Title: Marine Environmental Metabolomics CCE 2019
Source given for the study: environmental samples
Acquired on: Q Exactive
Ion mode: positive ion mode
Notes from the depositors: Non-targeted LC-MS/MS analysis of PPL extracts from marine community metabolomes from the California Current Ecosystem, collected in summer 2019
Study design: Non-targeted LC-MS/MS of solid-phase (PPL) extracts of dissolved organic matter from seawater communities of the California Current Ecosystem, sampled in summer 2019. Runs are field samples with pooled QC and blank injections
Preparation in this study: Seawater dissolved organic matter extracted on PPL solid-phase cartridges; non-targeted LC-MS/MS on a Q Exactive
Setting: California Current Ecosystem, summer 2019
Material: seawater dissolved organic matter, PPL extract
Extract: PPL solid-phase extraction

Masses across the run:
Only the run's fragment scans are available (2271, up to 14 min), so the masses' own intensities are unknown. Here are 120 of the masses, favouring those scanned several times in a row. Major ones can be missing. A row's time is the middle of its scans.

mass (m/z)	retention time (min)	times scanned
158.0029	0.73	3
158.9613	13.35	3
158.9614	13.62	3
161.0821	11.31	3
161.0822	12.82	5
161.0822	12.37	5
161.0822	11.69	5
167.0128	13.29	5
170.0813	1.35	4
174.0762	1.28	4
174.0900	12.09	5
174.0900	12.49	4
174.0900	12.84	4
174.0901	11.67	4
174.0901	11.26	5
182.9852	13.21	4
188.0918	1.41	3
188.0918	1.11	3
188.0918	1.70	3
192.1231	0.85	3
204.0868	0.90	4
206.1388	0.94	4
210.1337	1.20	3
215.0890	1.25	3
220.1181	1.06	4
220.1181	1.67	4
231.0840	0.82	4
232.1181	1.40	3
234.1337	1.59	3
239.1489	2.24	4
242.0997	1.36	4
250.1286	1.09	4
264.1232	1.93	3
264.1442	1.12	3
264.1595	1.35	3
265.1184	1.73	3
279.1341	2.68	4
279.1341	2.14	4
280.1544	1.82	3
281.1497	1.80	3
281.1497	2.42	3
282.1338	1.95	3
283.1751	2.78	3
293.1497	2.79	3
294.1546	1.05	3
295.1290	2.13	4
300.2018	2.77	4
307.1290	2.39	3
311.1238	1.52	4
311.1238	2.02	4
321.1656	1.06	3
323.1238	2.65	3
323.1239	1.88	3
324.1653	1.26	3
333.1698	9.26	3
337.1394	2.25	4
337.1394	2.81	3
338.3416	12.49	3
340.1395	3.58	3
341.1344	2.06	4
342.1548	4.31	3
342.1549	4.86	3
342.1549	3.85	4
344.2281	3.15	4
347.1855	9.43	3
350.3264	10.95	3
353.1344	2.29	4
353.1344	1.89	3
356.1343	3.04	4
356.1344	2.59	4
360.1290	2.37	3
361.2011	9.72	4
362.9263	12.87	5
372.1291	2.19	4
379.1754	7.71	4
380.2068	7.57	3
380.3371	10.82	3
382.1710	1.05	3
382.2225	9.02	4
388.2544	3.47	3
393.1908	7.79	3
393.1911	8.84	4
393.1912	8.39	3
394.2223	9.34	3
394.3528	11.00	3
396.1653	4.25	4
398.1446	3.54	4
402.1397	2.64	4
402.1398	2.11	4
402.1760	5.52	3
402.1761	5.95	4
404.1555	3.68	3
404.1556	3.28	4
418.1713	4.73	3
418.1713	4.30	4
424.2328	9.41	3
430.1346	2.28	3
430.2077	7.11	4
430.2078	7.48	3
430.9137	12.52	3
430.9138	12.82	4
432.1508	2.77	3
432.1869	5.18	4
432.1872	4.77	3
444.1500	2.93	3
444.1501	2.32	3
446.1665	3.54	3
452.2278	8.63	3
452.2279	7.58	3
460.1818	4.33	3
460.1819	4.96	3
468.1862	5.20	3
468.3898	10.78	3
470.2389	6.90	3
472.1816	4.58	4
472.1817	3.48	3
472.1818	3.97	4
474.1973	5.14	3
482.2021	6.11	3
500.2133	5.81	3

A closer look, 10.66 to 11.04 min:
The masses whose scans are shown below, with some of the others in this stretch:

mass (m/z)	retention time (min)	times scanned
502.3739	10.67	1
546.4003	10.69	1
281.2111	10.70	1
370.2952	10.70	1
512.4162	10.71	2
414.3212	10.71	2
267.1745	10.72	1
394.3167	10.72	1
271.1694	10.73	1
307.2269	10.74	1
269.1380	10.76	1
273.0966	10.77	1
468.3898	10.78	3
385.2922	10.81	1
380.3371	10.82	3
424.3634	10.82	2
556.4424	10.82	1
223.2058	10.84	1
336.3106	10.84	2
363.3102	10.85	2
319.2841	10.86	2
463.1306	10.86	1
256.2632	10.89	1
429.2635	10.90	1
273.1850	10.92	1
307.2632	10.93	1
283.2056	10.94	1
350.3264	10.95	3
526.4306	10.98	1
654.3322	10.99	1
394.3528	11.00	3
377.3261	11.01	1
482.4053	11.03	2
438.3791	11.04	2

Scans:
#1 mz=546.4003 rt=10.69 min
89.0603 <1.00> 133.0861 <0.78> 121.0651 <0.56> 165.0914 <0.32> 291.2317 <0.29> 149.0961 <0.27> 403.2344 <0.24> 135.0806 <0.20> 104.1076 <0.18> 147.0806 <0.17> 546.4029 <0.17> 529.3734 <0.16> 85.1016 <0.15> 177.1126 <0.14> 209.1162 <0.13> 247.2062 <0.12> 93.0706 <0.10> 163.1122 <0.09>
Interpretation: Ion formula C29H56NO8+; adduct and structure open. Estimated probability 1.00. Class: Benzene and substituted derivatives.
Assigned peaks: 85.1016 C6H13+; 93.0706 C7H9+; 121.0651 C8H9O+; 135.0806 C9H11O+; 147.0806 C10H11O+; 149.0961 C10H13O+; 163.1122 C11H15O+; 165.0914 C10H13O2+; 247.2062 C17H27O+; 403.2344 C20H35O8+; 546.4029 C29H56NO8+ precursor

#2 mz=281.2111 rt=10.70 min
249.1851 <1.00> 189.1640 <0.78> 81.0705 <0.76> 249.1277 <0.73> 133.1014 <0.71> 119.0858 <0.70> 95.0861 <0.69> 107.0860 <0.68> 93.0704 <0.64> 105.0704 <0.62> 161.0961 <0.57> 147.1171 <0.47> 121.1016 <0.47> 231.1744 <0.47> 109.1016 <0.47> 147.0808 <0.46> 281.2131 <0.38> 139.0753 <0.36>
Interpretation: Ion formula C17H29O3+; adduct and structure open. Estimated probability 1.00.
Assigned peaks: 81.0705 C6H9+; 93.0704 C7H9+; 95.0861 C7H11+; 105.0704 C8H9+; 107.0860 C8H11+; 109.1016 C8H13+; 119.0858 C9H11+; 121.1016 C9H13+; 133.1014 C10H13+; 139.0753 C8H11O2+; 147.0808 C10H11O+; 147.1171 C11H15+; 189.1640 C14H21+ (loss of C3H8O3); 231.1744 C16H23O+; 249.1851 C16H25O2+ (loss of CH4O); 281.2131 C17H29O3+ precursor

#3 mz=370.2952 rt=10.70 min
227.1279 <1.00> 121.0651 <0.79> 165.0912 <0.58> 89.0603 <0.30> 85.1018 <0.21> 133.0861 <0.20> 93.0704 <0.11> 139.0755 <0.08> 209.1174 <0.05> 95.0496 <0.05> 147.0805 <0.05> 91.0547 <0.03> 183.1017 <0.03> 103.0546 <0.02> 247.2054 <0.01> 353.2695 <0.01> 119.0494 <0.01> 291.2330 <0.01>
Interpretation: C21H40NO4+; most likely C21H36O4 as [M+NH4]+. No structure assigned. Estimated probability 0.99. Class: Phenol ethers.
Structure candidates for C21H36O4 [M+NH4]+, most likely first: 0.29 CCCCCCC(C)(C)c1ccc(OCCOCCOCCO)cc1; 0.71 something else
Assigned peaks: 85.1018 C6H13+; 93.0704 C7H9+; 95.0496 C6H7O+; 121.0651 C8H9O+; 139.0755 C8H11O2+; 147.0805 C10H11O+; 165.0912 C10H13O2+; 227.1279 C12H19O4+

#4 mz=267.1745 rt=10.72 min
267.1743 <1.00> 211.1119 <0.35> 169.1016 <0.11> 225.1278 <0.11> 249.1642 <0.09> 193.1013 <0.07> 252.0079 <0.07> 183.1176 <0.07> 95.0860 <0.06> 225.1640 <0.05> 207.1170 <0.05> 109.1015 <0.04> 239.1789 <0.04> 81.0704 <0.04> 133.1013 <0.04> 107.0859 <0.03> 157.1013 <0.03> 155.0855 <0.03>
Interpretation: Ion formula C19H23O+; adduct and structure open. Estimated probability 1.00.
Assigned peaks: 81.0704 C6H9+; 95.0860 C7H11+; 107.0859 C8H11+; 109.1015 C8H13+; 133.1013 C10H13+; 155.0855 C12H11+; 157.1013 C12H13+; 169.1016 C13H13+ (loss of C6H10O); 183.1176 C14H15+ (loss of C5H8O); 193.1013 C15H13+ (loss of C4H10O); 207.1170 C16H15+ (loss of C3H8O); 211.1119 C15H15O+ (loss of C4H8); 225.1278 C16H17O+ (loss of C3H6); 225.1640 C17H21+ (loss of C2H2O); 249.1642 C19H21+ (loss of H2O); 267.1743 C19H23O+ precursor

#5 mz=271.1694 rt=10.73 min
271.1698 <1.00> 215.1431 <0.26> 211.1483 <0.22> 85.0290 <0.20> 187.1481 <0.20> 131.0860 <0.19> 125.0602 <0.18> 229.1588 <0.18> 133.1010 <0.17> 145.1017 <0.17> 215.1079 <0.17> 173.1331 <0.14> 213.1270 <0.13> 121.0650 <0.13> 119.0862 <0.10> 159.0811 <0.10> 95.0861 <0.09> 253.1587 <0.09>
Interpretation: Ion formula C18H23O2+; adduct and structure open. Estimated probability 0.99.
Assigned peaks: 85.0290 C4H5O2+; 95.0861 C7H11+; 119.0862 C9H11+; 121.0650 C8H9O+; 125.0602 C7H9O2+; 131.0860 C10H11+; 133.1010 C10H13+; 145.1017 C11H13+; 159.0811 C11H11O+; 173.1331 C13H17+ (loss of C5H6O2); 187.1481 C14H19+ (loss of C4H4O2); 211.1483 C16H19+ (loss of C2H4O2); 215.1079 C14H15O2+ (loss of C4H8); 215.1431 C15H19O+ (loss of C3H4O); 229.1588 C16H21O+ (loss of C2H2O); 271.1698 C18H23O2+ precursor

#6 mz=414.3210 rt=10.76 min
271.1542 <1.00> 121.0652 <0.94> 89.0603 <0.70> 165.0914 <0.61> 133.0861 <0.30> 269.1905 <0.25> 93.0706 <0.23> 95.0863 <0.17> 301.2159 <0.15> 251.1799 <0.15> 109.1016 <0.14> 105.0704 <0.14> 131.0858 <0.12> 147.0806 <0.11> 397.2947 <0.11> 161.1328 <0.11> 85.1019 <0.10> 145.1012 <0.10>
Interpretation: C23H44NO5+; most likely C23H40O5 as [M+NH4]+. No structure assigned. Estimated probability 0.94.
Assigned peaks: 85.1019 C6H13+; 93.0706 C7H9+; 95.0863 C7H11+; 105.0704 C8H9+; 109.1016 C8H13+; 121.0652 C8H9O+; 131.0858 C10H11+; 145.1012 C11H13+; 147.0806 C10H11O+; 161.1328 C12H17+; 165.0914 C10H13O2+; 271.1542 C14H23O5+

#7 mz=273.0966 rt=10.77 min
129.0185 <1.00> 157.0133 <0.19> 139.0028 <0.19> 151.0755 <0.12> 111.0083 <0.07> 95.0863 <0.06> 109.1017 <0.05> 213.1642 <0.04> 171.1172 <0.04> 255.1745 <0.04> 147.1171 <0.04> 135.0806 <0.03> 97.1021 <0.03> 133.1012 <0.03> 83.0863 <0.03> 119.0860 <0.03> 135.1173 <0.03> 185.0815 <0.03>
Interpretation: Tentative composition C12H17O7+. Estimated probability 0.75.
Assigned peaks: 95.0863 C7H11+; 109.1017 C8H13+; 111.0083 C5H3O3+; 129.0185 C5H5O4+; 151.0755 C9H11O2+; 157.0133 C6H5O5+

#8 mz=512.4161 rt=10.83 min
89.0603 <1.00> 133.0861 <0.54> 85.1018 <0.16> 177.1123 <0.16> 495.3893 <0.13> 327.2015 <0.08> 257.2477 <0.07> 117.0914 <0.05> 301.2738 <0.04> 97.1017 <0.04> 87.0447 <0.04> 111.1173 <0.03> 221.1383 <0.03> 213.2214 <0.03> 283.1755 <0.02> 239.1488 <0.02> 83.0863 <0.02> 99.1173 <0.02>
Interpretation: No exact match. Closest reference: Polidocanol, CCCCCCCCCCCCOCCOCCOCCOCCOCCOCCOCCOCCOCCO ([M+NH4]+ 600.4681), shifted by -88.0524 (-C4H8O2). (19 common, 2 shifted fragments) That gives C26H54O8 ([M+NH4]+). The formula is firmer than the structure.
Assigned peaks: 83.0863 C6H11+; 85.1018 C6H13+; 87.0447 C4H7O2+; 89.0603 C4H9O2+; 97.1017 C7H13+; 99.1173 C7H15+; 111.1173 C8H15+; 117.0914 C6H13O2+; 133.0861 C6H13O3+; 177.1123 C8H17O4+; 213.2214 C14H29O+; 221.1383 C10H21O5+; 257.2477 C16H33O2+; 283.1755 C12H27O7+; 327.2015 C14H31O8+; 495.3893 C26H55O8+ (loss of NH3)

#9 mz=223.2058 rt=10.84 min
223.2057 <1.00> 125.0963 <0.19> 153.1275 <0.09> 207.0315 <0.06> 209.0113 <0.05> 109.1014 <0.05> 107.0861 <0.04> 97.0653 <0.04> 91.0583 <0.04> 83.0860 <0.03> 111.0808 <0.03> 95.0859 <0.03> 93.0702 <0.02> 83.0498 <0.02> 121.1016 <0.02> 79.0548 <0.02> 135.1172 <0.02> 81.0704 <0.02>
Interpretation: C15H27O+; most likely C15H26O as [M+H]+. No structure assigned. Estimated probability 0.94.
Assigned peaks: 79.0548 C6H7+; 81.0704 C6H9+; 83.0498 C5H7O+; 83.0860 C6H11+; 93.0702 C7H9+; 95.0859 C7H11+; 97.0653 C6H9O+; 107.0861 C8H11+; 109.1014 C8H13+; 111.0808 C7H11O+; 121.1016 C9H13+; 125.0963 C8H13O+ (loss of C7H14); 135.1172 C10H15+ (loss of C5H12O); 153.1275 C10H17O+ (loss of C5H10); 223.2057 C15H27O+ precursor

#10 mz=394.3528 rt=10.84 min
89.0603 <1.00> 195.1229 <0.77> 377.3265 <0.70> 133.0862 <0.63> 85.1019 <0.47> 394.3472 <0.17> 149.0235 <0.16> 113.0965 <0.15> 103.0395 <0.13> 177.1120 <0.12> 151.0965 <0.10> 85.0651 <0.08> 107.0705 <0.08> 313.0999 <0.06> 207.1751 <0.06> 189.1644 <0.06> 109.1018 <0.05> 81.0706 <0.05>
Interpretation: C21H48NO5+; most likely C21H44O5 as [M+NH4]+. No structure assigned. Estimated probability 0.96. Class: Organooxygen compounds.
Structure candidates for C21H44O5 [M+NH4]+, most likely first: 0.39 2-[2-[2-(2-tridecoxyethoxy)ethoxy]ethoxy]ethanol, CCCCCCCCCCCCCOCCOCCOCCOCCO; 0.11 2-[2-[2-[2-(11-methyldodecoxy)ethoxy]ethoxy]ethoxy]ethanol, CC(C)CCCCCCCCCCOCCOCCOCCOCCO; 0.03 CCCCCCCCCC(C)CCOCCOCCOCCOCCO (in silico); 0.47 something else
Assigned peaks: 81.0706 C6H9+; 85.0651 C5H9O+; 85.1019 C6H13+; 103.0395 C4H7O3+; 107.0705 C4H11O3+; 109.1018 C8H13+; 113.0965 C7H13O+; 151.0965 C6H15O4+; 189.1644 C14H21+; 195.1229 C8H19O5+; 207.1751 C14H23O+; 377.3265 C21H45O5+ (loss of NH3)

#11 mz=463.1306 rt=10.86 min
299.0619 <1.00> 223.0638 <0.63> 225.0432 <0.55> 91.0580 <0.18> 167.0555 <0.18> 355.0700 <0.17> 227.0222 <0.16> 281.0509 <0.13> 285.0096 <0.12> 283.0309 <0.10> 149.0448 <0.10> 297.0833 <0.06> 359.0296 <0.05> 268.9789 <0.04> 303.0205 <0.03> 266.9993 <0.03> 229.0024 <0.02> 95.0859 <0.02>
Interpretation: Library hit: CC1CN(c2ccc(OC(F)(F)F)cc2)CC(C)N1S(=O)(=O)c1cccc2c1CC(C(=O)O)C2; C23H25F3N2O5S; [M+H-2H2O]+.
Assigned peaks: 91.0580 C4H11S+; 281.0509 C16H11NO2S+•; 297.0833 C20H10FN2+; 299.0619 C16H13NO3S+•; 303.0205 C15H6F3N2S+; 355.0700 C19H10F3N2O2+

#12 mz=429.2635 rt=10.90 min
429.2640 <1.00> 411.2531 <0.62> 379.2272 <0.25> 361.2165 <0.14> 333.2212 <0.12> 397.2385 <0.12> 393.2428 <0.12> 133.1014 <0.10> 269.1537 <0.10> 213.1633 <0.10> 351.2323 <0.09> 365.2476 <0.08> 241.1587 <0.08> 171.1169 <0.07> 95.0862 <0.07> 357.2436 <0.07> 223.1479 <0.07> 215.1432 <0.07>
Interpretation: Ion formula C26H37O5+; adduct and structure open. Estimated probability 0.99.
Assigned peaks: 95.0862 C7H11+; 133.1014 C10H13+; 171.1169 C13H15+; 215.1432 C15H19O+; 269.1537 C18H21O2+; 351.2323 C24H31O2+ (loss of C2H6O3); 357.2436 C23H33O3+ (loss of C3H4O2); 361.2165 C25H29O2+; 365.2476 C25H33O2+ (loss of CH2O2 + H2O); 379.2272 C25H31O3+; 393.2428 C26H33O3+ (loss of 2 H2O); 397.2385 C25H33O4+ (loss of CH4O); 411.2531 C26H35O4+ (loss of H2O); 429.2640 C26H37O5+ precursor

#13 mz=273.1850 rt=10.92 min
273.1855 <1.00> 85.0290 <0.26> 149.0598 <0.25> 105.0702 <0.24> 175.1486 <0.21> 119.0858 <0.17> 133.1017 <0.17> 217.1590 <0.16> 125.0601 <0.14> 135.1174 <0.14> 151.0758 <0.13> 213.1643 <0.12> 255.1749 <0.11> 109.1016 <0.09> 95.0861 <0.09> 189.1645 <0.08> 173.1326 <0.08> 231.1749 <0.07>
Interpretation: Ion formula C18H25O2+; adduct and structure open. Estimated probability 0.99.
Assigned peaks: 85.0290 C4H5O2+; 95.0861 C7H11+; 105.0702 C8H9+; 109.1016 C8H13+; 119.0858 C9H11+; 125.0601 C7H9O2+; 133.1017 C10H13+; 135.1174 C10H15+; 149.0598 C9H9O2+; 151.0758 C9H11O2+; 173.1326 C13H17+; 175.1486 C13H19+ (loss of C5H6O2); 189.1645 C14H21+ (loss of C4H4O2); 213.1643 C16H21+ (loss of C2H4O2); 217.1590 C15H21O+ (loss of C3H4O); 231.1749 C16H23O+ (loss of C2H2O); 255.1749 C18H23O+ (loss of H2O); 273.1855 C18H25O2+ precursor

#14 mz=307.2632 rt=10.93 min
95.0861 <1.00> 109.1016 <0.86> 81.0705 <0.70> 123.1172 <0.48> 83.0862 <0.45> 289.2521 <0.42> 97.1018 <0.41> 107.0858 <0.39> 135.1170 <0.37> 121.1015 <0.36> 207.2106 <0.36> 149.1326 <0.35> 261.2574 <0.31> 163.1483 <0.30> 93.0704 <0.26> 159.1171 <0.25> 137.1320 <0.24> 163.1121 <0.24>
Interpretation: Ion formula C20H35O2+; adduct and structure open. Estimated probability 1.00.
Assigned peaks: 81.0705 C6H9+; 83.0862 C6H11+; 93.0704 C7H9+; 95.0861 C7H11+; 97.1018 C7H13+; 107.0858 C8H11+; 109.1016 C8H13+; 121.1015 C9H13+; 123.1172 C9H15+; 135.1170 C10H15+; 149.1326 C11H17+; 159.1171 C12H15+; 163.1121 C11H15O+; 163.1483 C12H19+; 207.2106 C15H27+

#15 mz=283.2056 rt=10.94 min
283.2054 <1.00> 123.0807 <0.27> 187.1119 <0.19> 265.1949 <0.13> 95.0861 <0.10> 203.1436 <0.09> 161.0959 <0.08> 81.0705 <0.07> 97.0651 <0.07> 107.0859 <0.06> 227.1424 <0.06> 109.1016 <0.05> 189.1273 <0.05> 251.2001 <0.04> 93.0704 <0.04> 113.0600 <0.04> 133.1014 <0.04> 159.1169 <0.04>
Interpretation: Ion formula C20H27O+; adduct and structure open. Estimated probability 1.00.
Assigned peaks: 81.0705 C6H9+; 93.0704 C7H9+; 95.0861 C7H11+; 97.0651 C6H9O+; 107.0859 C8H11+; 109.1016 C8H13+; 123.0807 C8H11O+; 133.1014 C10H13+; 159.1169 C12H15+; 161.0959 C11H13O+; 187.1119 C13H15O+ (loss of C7H12); 189.1273 C13H17O+ (loss of C7H10); 203.1436 C14H19O+ (loss of C6H8); 283.2054 C20H27O+ precursor

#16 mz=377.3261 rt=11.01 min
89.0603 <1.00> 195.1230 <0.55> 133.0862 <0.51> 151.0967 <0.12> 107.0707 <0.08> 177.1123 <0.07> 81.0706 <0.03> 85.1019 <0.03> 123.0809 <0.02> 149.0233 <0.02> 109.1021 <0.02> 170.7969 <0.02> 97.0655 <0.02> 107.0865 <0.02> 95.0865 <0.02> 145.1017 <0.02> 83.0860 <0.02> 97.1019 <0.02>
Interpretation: Comes out with scan 10, and together they fit one molecule, C21H44O5, as [M+NH4]+ there and [M+H]+ here. Tentatively 2-[2-[2-(2-tridecoxyethoxy)ethoxy]ethoxy]ethanol, CCCCCCCCCCCCCOCCOCCOCCOCCO or a related isomer (C21H44O5, [M+H]+). Estimated probability 0.62.
Assigned peaks: 107.0707 C4H11O3+; 151.0967 C6H15O4+; 195.1230 C8H19O5+

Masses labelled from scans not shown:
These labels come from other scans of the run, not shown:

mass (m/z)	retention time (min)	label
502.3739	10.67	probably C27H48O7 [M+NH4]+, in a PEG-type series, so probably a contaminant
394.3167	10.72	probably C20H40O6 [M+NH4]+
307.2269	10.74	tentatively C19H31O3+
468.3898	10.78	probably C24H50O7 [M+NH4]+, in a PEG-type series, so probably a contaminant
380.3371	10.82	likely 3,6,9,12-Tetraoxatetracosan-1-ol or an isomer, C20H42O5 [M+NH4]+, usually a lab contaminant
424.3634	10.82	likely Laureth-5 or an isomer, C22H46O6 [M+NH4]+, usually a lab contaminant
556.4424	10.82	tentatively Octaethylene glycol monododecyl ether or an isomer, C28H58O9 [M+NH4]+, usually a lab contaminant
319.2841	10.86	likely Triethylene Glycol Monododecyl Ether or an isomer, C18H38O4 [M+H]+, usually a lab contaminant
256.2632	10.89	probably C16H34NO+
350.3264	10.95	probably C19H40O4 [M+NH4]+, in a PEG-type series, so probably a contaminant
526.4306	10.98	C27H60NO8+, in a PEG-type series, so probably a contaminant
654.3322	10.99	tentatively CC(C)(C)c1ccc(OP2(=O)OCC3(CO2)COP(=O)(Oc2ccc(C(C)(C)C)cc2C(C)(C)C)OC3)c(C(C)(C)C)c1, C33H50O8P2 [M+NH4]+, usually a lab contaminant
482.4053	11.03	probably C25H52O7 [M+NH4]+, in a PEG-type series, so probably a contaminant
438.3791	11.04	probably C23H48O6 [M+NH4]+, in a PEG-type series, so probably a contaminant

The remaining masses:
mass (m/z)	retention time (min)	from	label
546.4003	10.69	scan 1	C29H56NO8+, in a PEG-type series, so probably a contaminant
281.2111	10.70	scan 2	C17H29O3+
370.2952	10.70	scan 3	probably C21H36O4 [M+NH4]+, in a PEG-type series, so probably a contaminant
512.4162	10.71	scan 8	probably C26H54O8 [M+NH4]+, in a PEG-type series, so probably a contaminant
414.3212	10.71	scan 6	probably C23H40O5 [M+NH4]+, in a PEG-type series, so probably a contaminant
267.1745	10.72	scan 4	C19H23O+
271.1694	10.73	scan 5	C18H23O2+
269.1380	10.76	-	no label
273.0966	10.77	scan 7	tentatively C12H17O7+
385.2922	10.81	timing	probably [M+Na]+ of the molecule that gives 380.3371 (likely 3,6,9,12-Tetraoxatetracosan-1-ol or an isomer), usually a lab contaminant
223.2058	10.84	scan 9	probably C15H26O [M+H]+
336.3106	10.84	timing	probably [M+NH4]+ of the molecule that gives 319.2841 (likely Triethylene Glycol Monododecyl Ether or an isomer), usually a lab contaminant
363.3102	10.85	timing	probably [M+H]+ of the molecule that gives 380.3371 (likely 3,6,9,12-Tetraoxatetracosan-1-ol or an isomer), usually a lab contaminant
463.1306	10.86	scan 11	putatively CC1CN(c2ccc(OC(F)(F)F)cc2)CC(C)N1S(=O)(=O)c1cccc2c1CC(C(=O)O)C2, C23H25F3N2O5S [M+H-2H2O]+
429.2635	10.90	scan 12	C26H37O5+
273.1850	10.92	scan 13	C18H25O2+
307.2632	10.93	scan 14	C20H35O2+
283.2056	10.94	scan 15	C20H27O+
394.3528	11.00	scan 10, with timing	probably [M+NH4]+ of the molecule that gives 377.3261 (C21H44O5), usually a lab contaminant
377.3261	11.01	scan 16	tentatively 2-[2-[2-(2-tridecoxyethoxy)ethoxy]ethoxy]ethanol or an isomer, C21H44O5 [M+H]+, usually a lab contaminant

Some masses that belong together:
- At 10.82 min, 3 masses probably come from one molecule, likely 3,6,9,12-Tetraoxatetracosan-1-ol or an isomer (C20H42O5), usually a lab contaminant: 380.3371 [M+NH4]+, 363.3102 [M+H]+ and 385.2922 [M+Na]+.
- At 10.86 min, 2 masses probably come from one molecule, likely Triethylene Glycol Monododecyl Ether or an isomer (C18H38O4), usually a lab contaminant: 319.2841 [M+H]+ and 336.3106 [M+NH4]+.
- At 11.01 min, 2 masses probably come from one molecule, tentatively 2-[2-[2-(2-tridecoxyethoxy)ethoxy]ethoxy]ethanol or an isomer (C21H44O5), usually a lab contaminant: 377.3261 [M+H]+ and 394.3528 [M+NH4]+.